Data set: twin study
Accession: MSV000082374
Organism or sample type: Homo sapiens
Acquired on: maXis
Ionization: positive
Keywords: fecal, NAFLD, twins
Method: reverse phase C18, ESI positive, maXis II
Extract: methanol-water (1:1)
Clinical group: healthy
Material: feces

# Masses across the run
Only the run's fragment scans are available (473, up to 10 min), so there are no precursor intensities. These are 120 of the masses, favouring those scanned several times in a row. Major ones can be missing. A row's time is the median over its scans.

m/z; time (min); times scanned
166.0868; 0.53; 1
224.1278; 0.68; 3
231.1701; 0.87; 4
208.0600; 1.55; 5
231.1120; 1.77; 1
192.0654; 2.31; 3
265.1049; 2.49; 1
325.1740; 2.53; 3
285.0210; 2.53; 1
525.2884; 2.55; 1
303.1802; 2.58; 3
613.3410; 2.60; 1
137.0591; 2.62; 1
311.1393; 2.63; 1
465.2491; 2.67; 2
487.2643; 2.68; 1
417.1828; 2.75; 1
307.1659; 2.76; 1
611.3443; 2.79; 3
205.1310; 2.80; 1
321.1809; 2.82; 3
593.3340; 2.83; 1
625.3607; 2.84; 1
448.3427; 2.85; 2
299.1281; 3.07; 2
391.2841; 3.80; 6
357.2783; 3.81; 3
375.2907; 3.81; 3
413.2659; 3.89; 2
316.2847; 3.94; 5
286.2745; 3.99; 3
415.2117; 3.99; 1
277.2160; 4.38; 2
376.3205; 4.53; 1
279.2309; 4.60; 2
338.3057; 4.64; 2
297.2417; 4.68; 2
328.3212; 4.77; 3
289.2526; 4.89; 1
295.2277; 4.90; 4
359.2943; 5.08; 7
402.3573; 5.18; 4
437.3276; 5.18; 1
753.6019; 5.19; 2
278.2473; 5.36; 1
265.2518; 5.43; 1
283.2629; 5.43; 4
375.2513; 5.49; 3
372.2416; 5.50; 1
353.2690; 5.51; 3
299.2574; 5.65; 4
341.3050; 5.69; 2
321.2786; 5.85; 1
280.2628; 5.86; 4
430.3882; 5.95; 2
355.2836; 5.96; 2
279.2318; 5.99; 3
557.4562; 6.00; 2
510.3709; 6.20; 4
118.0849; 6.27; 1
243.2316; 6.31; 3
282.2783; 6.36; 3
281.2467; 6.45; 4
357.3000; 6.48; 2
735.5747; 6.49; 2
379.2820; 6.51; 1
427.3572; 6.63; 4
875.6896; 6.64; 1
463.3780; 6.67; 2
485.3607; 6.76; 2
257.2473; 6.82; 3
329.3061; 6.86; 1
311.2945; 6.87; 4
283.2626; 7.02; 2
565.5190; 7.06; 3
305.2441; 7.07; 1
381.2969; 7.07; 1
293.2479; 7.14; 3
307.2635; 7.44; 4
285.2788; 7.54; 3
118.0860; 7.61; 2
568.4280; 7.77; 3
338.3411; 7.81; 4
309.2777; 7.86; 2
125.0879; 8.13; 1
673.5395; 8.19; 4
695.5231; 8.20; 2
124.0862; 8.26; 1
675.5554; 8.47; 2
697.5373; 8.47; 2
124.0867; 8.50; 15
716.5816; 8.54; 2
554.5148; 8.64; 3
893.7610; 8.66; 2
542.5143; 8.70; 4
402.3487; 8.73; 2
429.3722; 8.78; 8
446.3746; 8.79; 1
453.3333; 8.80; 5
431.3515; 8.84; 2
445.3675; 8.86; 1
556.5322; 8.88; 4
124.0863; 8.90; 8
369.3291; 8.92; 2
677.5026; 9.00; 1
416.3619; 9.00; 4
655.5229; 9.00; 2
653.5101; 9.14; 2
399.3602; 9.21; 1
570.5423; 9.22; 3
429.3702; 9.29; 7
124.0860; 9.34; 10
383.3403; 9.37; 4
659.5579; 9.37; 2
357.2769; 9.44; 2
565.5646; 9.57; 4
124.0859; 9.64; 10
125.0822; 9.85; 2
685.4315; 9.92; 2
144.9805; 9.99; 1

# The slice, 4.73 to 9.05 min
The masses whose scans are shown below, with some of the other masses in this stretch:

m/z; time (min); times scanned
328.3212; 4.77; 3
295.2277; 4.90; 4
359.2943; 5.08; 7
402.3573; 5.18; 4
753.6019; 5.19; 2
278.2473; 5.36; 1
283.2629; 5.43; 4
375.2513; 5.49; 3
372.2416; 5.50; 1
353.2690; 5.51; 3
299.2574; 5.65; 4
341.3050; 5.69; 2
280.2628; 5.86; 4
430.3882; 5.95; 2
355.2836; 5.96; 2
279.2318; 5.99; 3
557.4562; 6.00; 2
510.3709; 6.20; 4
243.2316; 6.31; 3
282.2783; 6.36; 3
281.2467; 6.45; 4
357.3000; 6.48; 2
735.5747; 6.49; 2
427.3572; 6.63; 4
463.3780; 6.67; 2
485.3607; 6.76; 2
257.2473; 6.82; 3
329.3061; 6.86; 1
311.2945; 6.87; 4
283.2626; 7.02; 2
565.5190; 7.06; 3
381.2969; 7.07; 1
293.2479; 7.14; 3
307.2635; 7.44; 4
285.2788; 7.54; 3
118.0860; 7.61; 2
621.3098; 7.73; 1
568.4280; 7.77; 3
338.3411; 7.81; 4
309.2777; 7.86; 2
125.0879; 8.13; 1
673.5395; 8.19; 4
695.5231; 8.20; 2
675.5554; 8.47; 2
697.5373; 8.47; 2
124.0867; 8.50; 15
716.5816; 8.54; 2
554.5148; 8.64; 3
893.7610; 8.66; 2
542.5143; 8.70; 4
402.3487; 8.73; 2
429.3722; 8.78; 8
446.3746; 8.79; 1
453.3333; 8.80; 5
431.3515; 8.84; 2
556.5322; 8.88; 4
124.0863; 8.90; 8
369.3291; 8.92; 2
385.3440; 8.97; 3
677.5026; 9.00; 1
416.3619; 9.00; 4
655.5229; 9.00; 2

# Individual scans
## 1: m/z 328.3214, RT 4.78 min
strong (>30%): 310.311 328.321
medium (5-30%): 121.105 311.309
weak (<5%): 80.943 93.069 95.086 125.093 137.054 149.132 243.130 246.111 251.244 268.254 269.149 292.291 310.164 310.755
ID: The ion is C20H42NO2+.
Ranked candidates for C20H41NO2 [M+H]+:
  10% N,N-Dimethylsphingosine, CCCCCCCCCCCCCC=CC(O)C(CO)N(C)C
  6% 6-(tetradecylamino)hexanoic acid, CCCCCCCCCCCCCCNCCCCCC(=O)O
  84% none of these
Assigned peaks:
  328.321: C20H42NO2+ (precursor)
  310.311: C20H40NO+ loss of H2O
  149.132: C11H17+
  93.069: C7H9+

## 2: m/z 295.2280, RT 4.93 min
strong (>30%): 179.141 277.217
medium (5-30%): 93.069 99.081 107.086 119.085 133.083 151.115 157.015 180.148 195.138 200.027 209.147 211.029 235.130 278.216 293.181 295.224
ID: The ion is C18H31O3+.
Assigned peaks:
  295.224: C18H31O3+ (precursor)
  277.217: C18H29O2+ loss of H2O
  195.138: C12H19O2+
  179.141: C12H19O+
  119.085: C9H11+
  107.086: C8H11+
  99.081: C6H11O+
  93.069: C7H9+

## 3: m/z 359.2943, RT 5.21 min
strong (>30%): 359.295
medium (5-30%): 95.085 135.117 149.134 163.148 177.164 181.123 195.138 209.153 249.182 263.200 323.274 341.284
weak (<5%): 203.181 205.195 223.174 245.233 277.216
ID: The ion is C24H39O2+.
Assigned peaks:
  359.295: C24H39O2+ (precursor)
  341.284: C24H37O+ loss of H2O
  323.274: C24H35+ loss of 2 H2O
  277.216: C18H29O2+ loss of C6H10
  263.200: C17H27O2+ loss of C7H12
  209.153: C13H21O2+
  205.195: C15H25+
  195.138: C12H19O2+
  181.123: C11H17O2+
  177.164: C13H21+
  163.148: C12H19+
  135.117: C10H15+
  95.085: C7H11+

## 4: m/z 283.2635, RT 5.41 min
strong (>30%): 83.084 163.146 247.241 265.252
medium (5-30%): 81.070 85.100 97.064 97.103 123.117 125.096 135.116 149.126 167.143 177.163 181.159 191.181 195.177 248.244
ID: The ion is C18H35O2+.
Assigned peaks:
  265.252: C18H33O+ loss of H2O
  247.241: C18H31+ loss of 2 H2O
  181.159: C12H21O+
  167.143: C11H19O+
  135.116: C10H15+
  125.096: C8H13O+
  123.117: C9H15+
  97.064: C6H9O+
  85.100: C6H13+
  83.084: C6H11+
  81.070: C6H9+

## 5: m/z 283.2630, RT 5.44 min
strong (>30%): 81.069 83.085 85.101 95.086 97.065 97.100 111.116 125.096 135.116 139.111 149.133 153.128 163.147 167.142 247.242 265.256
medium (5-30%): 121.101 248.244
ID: The ion is C18H35O2+.
Assigned peaks:
  247.242: C18H31+ loss of 2 H2O
  167.142: C11H19O+
  149.133: C11H17+
  139.111: C9H15O+
  135.116: C10H15+
  125.096: C8H13O+
  121.101: C9H13+
  111.116: C8H15+
  97.100: C7H13+
  97.065: C6H9O+
  95.086: C7H11+
  85.101: C6H13+
  83.085: C6H11+
  81.069: C6H9+

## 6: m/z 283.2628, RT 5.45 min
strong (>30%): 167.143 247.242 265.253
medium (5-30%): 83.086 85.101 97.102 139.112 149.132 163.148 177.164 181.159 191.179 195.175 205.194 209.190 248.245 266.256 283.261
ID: The ion is C18H35O2+.
Assigned peaks:
  283.261: C18H35O2+ (precursor)
  265.253: C18H33O+ loss of H2O
  247.242: C18H31+ loss of 2 H2O
  209.190: C14H25O+ loss of C4H10O
  205.194: C15H25+
  181.159: C12H21O+
  167.143: C11H19O+
  149.132: C11H17+
  139.112: C9H15O+
  97.102: C7H13+
  85.101: C6H13+
  83.086: C6H11+

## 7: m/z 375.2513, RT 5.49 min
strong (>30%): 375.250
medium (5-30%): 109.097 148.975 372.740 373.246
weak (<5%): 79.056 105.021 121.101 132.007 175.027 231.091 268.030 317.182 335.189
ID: Ion formula probably C23H35O4+. A better scan would help confirm this.

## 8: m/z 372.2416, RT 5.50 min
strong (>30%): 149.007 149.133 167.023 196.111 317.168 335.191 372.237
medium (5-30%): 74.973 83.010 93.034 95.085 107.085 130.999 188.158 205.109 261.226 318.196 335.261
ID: Fragments with one fitting formula: 107.085 C8H11+, 95.085 C7H11+. No formula scored well. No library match.

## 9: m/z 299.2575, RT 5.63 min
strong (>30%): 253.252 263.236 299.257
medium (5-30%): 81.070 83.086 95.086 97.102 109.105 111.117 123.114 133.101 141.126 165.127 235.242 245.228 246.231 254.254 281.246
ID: The ion is C18H35O3+.
Assigned peaks:
  299.257: C18H35O3+ (precursor)
  281.246: C18H33O2+ loss of H2O
  263.236: C18H31O+ loss of 2 H2O
  253.252: C17H33O+ loss of CH2O2
  235.242: C17H31+ loss of CH2O2 + H2O
  141.126: C9H17O+
  133.101: C10H13+
  111.117: C8H15+
  97.102: C7H13+
  95.086: C7H11+
  83.086: C6H11+
  81.070: C6H9+

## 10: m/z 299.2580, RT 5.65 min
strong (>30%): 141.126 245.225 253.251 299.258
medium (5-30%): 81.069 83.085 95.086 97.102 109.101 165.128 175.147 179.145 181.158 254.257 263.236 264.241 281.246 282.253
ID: The ion is C18H35O3+.
Assigned peaks:
  299.258: C18H35O3+ (precursor)
  281.246: C18H33O2+ loss of H2O
  263.236: C18H31O+ loss of 2 H2O
  253.251: C17H33O+ loss of CH2O2
  245.225: C18H29+ loss of 3 H2O
  181.158: C12H21O+
  141.126: C9H17O+
  109.101: C8H13+
  95.086: C7H11+
  83.085: C6H11+
  81.069: C6H9+

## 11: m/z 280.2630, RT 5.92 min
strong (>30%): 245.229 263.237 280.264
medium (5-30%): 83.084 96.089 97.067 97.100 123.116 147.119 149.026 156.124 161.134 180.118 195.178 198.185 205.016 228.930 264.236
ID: The ion is C18H34NO+.
Assigned peaks:
  280.264: C18H34NO+ (precursor)
  263.237: C18H31O+ loss of NH3
  198.185: C12H24NO+ loss of C6H10
  123.116: C9H15+
  97.100: C7H13+
  83.084: C6H11+

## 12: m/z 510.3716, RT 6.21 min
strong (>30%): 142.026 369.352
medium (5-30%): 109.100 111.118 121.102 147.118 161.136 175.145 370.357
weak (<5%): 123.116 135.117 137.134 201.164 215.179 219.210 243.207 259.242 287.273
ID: [M+H]+ of C29H52NO4P; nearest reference CC(C)CCCC(C)C1CCC2C3CC=C4CC(OP(=O)(O)OCCN)CCC4(C)C3CCC12C, or a close isomer.
Assigned peaks:
  369.352: C27H45+
  287.273: C21H35+
  259.242: C19H31+
  219.210: C16H27+
  215.179: C16H23+
  201.164: C15H21+
  142.026: C2H9NO4P+
  135.117: C10H15+
  123.116: C9H15+
  109.100: C8H13+

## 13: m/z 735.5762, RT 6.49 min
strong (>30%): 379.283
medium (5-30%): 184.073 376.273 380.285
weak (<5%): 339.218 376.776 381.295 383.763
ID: The ion is C42H80NaO8+.

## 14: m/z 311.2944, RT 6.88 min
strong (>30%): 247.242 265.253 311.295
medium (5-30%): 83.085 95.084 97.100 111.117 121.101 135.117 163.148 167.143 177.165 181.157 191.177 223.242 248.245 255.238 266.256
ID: Likely formula C20H38O2 ([M+H]+, ion C20H39O2+).
Assigned peaks:
  311.295: C20H39O2+ (precursor)
  265.253: C18H33O+ loss of C2H6O
  247.242: C18H31+
  223.242: C16H31+ loss of C4H8O2
  181.157: C12H21O+
  167.143: C11H19O+
  163.148: C12H19+
  135.117: C10H15+
  121.101: C9H13+
  111.117: C8H15+
  97.100: C7H13+
  95.084: C7H11+
  83.085: C6H11+

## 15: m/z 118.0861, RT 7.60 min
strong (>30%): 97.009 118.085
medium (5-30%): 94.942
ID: Ion formula probably C5H12NO2+. A better scan would help confirm this.

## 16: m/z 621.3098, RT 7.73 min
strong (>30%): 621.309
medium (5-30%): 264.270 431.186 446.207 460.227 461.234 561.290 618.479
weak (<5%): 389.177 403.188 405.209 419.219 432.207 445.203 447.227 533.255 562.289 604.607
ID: Ion formula probably C37H41N4O5+. A better scan would help confirm this.
Ranked candidates for C37H40N4O5 [M+H]+:
  24% C=Cc1c(C)c2cc3nc(c4c5[nH]c(cc6nc(cc1[nH]2)C(C)=C6CC)c(C)c5C(=C)C4(O)C(=O)OC)C(CCC(=O)OCC)C3
  76% none of these
Assigned peaks:
  621.309: C37H41N4O5+ (precursor)
  562.289: C35H38N4O3+•
  533.255: C33H33N4O3+ loss of C4H8O2
  460.227: C32H30NO2+
  447.227: C27H31N2O4+
  445.203: C29H25N4O+
  432.207: C29H26N3O+
  419.219: C27H31O4+
  405.209: C29H27NO+•
  389.177: C28H23NO+•

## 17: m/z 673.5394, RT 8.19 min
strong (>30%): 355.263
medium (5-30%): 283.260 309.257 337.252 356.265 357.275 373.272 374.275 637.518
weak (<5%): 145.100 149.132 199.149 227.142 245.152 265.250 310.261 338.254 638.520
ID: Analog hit: *OC1CCC2(C)C(C1)CC(O)C1C2CC(O)C2(C)C(C(C)CCC(=O)O)CCC12 with * = one 22:2 acyl chain | [M+H]+ | delta -54.0470 | -C4H6. Formula C42H72O6, [M+H]+. The scaffold is a hypothesis.
Assigned peaks:
  637.518: C42H69O4+ loss of 2 H2O
  373.272: C24H37O3+
  355.263: C24H35O2+
  337.252: C24H33O+
  283.260: C18H35O2+
  265.250: C18H33O+
  245.152: C16H21O2+
  227.142: C16H19O+
  149.132: C11H17+
  145.100: C11H13+

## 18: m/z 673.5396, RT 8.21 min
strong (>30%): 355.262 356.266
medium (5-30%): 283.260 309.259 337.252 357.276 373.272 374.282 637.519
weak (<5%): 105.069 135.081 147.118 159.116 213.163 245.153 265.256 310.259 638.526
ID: Likely formula C42H72O6 ([M+H]+, ion C42H73O6+).
Ranked candidates for C42H72O6 [M+H]+:
  9% CCCCCCC(O)CCCCCCCCCCC(=O)OC1CCC2(C)C(CCC3C2CC(=O)C2(C)C(C(C)CCC(=O)O)CCC32)C1 (in silico)
  7% CCCCCCCCC=CCCCCCCCC(=O)OC1CCC2(C)C(C1)CC(O)C1C2CC(O)C2(C)C(C(C)CCC(=O)O)CCC12
  84% none of these
Assigned peaks:
  637.519: C42H69O4+ loss of 2 H2O
  373.272: C24H37O3+
  357.276: C24H37O2+
  355.262: C24H35O2+
  337.252: C24H33O+
  245.153: C16H21O2+
  159.116: C12H15+
  105.069: C8H9+

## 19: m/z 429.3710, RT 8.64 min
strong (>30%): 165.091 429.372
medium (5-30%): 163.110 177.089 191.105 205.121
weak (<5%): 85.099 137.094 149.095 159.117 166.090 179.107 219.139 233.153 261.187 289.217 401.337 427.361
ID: The ion is C29H49O2+.
Ranked candidates for C29H48O2 [M+H]+:
  26% Cc1c(C)c2c(c(C)c1O)CCC(C)(C=CCC(C)CCCC(C)CCCC(C)C)O2
  74% none of these
Assigned peaks:
  429.372: C29H49O2+ (precursor)
  233.153: C15H21O2+
  205.121: C13H17O2+
  191.105: C12H15O2+
  179.107: C11H15O2+
  177.089: C11H13O2+
  165.091: C10H13O2+
  149.095: C10H13O+

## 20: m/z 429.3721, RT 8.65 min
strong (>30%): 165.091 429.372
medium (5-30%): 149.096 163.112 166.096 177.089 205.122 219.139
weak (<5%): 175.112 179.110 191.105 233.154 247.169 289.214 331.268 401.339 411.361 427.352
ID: The ion is C29H49O2+.
Assigned peaks:
  429.372: C29H49O2+ (precursor)
  411.361: C29H47O+ loss of H2O
  401.339: C27H45O2+ loss of C2H4
  289.214: C19H29O2+
  247.169: C16H23O2+
  233.154: C15H21O2+
  205.122: C13H17O2+
  175.112: C12H15O+
  165.091: C10H13O2+
  163.112: C11H15O+
  149.096: C10H13O+

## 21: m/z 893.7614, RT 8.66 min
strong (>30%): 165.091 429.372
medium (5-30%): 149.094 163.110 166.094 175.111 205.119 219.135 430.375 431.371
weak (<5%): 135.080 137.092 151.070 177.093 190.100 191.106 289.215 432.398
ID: The ion is C58H101O6+.
Assigned peaks:
  431.371: C25H51O5+
  429.372: C29H49O2+
  191.106: C12H15O2+
  175.111: C12H15O+
  165.091: C10H13O2+
  163.110: C11H15O+

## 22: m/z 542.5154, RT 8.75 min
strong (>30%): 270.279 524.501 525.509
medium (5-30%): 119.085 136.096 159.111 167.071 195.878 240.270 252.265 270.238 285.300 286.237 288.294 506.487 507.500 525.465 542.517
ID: Likely formula C33H67NO4 ([M+H]+, ion C33H68NO4+).
Assigned peaks:
  542.517: C33H68NO4+ (precursor)
  524.501: C33H66NO3+ loss of H2O
  286.237: C16H32NO3+
  270.279: C17H36NO+
  136.096: C5H14NO3+
  119.085: C9H11+

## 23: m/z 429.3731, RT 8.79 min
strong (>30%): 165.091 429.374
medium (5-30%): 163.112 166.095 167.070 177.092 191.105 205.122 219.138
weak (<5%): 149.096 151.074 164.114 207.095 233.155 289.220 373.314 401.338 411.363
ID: The ion is C29H49O2+.
Assigned peaks:
  429.374: C29H49O2+ (precursor)
  401.338: C27H45O2+ loss of C2H4
  219.138: C14H19O2+
  205.122: C13H17O2+
  191.105: C12H15O2+
  165.091: C10H13O2+
  163.112: C11H15O+
  151.074: C9H11O2+
  149.096: C10H13O+

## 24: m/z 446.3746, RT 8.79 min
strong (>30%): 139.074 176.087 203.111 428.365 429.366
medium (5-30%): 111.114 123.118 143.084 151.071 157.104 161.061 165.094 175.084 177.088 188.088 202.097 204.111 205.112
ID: No formula scored well. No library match.

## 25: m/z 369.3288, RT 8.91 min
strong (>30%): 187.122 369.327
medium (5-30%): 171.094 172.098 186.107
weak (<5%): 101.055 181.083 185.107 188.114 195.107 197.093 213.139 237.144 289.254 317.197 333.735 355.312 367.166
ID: Ion formula probably C25H41N2+. A better scan would help confirm this.
Assigned peaks:
  369.327: C25H41N2+ (precursor)
  187.122: C12H15N2+
  185.107: C12H13N2+

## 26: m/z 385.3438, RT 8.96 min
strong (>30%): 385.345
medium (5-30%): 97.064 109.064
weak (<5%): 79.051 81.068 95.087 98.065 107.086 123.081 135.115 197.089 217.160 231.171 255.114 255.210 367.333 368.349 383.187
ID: Ion formula probably C27H45O+. Likely class: Steroids and steroid derivatives.
Assigned peaks:
  385.345: C27H45O+ (precursor)
  367.333: C27H43+ loss of H2O
  255.210: C19H27+
  109.064: C7H9O+
  107.086: C8H11+
  97.064: C6H9O+

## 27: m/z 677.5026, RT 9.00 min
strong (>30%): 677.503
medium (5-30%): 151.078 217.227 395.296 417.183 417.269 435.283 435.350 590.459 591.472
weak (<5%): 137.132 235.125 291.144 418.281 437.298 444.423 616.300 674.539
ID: Likely formula C37H70N2O7 ([M+Na]+, ion C37H70N2NaO7+). A better scan would help confirm this.
Ranked candidates for C37H70N2O7 [M+Na]+:
  30% CC(C)CCCCCCCCCCCC(=O)OC(CCCCCCCCCCCC(C)C)CC(=O)NCC(=O)NC(CO)C(=O)O
  4% NAGlySer 15:0/17:0, CCCCCCCCCCCCCCC(=O)OC(CCCCCCCC)CCCCCCCC(=O)NCC(=O)NC(CO)C(=O)O
  3% CCCC(C)CCCCCCCCCC(CC(=O)NCC(=O)NC(CO)C(=O)O)OC(=O)CCCCCCCCCCCC(C)C
  63% none of these
Assigned peaks:
  677.503: C37H70N2NaO7+ (precursor)
  435.283: C22H40N2NaO5+
  418.281: C21H40NO7+
  395.296: C20H43O7+
  217.227: C12H29N2O+
  137.132: C10H17+

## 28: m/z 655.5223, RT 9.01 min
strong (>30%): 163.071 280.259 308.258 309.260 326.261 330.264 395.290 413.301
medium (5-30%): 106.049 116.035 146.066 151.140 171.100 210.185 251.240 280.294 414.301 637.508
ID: Appears at about the same time as scan 27, and together they fit one molecule, C37H70N2O7, as [M+Na]+ there and [M+H]+ here. That would make the ion C37H71N2O7+.
Ranked candidates for C37H70N2O7 [M+H]+:
  22% NAGlySer 15:0/17:0, CCCCCCCCCCCCCCC(=O)OC(CCCCCCCC)CCCCCCCC(=O)NCC(=O)NC(CO)C(=O)O
  22% CC(C)CCCCCCCCCCCC(=O)OC(CCCCCCCCCCCC(C)C)CC(=O)NCC(=O)NC(CO)C(=O)O
  7% CCCCCCCCCCCCCCCC(=O)OC(CCCCCCCC)CCCCCCC(=O)NCC(=O)NC(CO)C(=O)O
  3% CCCCCCCCCCCCCCCC(=O)OC(CCCCCCCCCCCCCC)C(=O)NCC(=O)NC(CO)C(=O)O
  3% CCCCCCCCCCCCCCCCCCCC(=O)OC(CCCCC)CCCCCC(=O)NCC(=O)NC(CO)C(=O)O
  43% none of these
Assigned peaks:
  413.301: C22H41N2O5+
  395.290: C22H39N2O4+
  330.264: C18H36NO4+
  308.258: C19H34NO2+
  210.185: C13H24NO+
  163.071: C5H11N2O4+
  116.035: C4H6NO3+
  106.049: C3H8NO3+

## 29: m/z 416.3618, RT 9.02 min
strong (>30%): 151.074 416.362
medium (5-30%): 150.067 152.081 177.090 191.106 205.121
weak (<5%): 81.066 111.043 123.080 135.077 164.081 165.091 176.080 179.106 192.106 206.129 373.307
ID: Fragments with one fitting formula: 152.081 C7H10N3O+, 123.080 C8H11O+. No formula scored well. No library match.

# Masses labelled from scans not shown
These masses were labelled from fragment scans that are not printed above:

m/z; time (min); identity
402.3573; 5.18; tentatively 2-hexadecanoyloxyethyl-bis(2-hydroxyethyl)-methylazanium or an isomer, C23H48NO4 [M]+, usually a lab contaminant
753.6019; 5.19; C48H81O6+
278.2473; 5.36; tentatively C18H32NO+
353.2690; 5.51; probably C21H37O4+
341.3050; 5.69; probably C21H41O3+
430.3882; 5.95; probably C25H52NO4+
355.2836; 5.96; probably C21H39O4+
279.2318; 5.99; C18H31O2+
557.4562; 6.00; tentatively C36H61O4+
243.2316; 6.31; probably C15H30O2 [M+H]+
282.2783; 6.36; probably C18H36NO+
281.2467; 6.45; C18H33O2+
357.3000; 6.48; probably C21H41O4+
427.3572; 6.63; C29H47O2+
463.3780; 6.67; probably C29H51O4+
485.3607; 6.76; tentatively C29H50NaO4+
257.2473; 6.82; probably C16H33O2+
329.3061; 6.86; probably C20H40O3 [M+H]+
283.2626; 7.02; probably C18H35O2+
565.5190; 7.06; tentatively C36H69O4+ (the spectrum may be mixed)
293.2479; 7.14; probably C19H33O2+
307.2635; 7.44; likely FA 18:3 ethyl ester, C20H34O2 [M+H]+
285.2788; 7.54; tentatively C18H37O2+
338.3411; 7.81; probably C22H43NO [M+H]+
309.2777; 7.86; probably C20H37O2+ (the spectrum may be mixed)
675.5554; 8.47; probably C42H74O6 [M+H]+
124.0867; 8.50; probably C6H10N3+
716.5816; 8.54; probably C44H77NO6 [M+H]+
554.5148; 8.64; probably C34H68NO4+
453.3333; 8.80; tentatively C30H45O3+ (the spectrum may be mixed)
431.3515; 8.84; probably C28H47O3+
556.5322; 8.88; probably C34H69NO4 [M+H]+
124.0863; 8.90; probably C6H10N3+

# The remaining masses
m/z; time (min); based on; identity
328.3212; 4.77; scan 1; C20H42NO2+
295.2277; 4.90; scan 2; C18H31O3+
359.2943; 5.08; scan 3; C24H39O2+
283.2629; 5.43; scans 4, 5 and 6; C18H35O2+
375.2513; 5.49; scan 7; tentatively C23H35O4+
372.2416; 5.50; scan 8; unknown
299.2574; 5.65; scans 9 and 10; C18H35O3+
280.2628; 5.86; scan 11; C18H34NO+
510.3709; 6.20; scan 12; tentatively CC(C)CCCC(C)C1CCC2C3CC=C4CC(OP(=O)(O)OCCN)CCC4(C)C3CCC12C or an isomer, C29H52NO4P [M+H]+
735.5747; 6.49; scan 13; C42H80NaO8+
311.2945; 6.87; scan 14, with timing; probably [M+H-H2O]+ of the molecule that gives 329.3061 (C20H40O3)
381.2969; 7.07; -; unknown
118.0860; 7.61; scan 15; tentatively C5H12NO2+
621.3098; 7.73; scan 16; tentatively C37H41N4O5+
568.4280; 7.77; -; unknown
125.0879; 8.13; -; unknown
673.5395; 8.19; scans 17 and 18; probably C42H72O6 [M+H]+
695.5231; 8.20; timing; probably [M+Na]+ of the molecule that gives 673.5395 (C42H72O6)
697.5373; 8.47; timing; probably [M+Na]+ of the molecule that gives 675.5554 (C42H74O6)
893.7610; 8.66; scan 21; C58H101O6+
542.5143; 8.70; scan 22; probably C33H67NO4 [M+H]+
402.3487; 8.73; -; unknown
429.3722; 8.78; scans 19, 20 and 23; C29H49O2+
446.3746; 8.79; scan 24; unknown
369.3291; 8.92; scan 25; tentatively C25H41N2+
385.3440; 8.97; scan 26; tentatively C27H45O+
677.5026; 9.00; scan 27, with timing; probably [M+Na]+ of the molecule that gives 655.5229 (C37H70N2O7)
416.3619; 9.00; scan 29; unknown
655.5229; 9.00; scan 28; probably C37H70N2O7 [M+H]+

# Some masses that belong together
- At 6.86 min, 2 masses probably come from one molecule, C20H40O3: 329.3061 [M+H]+ and 311.2945 [M+H-H2O]+.
- At 8.19 min, 2 masses probably come from one molecule, C42H72O6: 673.5395 [M+H]+ and 695.5231 [M+Na]+.
- At 8.47 min, 2 masses probably come from one molecule, C42H74O6: 675.5554 [M+H]+ and 697.5373 [M+Na]+.
- At 9.00 min, 2 masses probably come from one molecule, C37H70N2O7: 655.5229 [M+H]+ and 677.5026 [M+Na]+.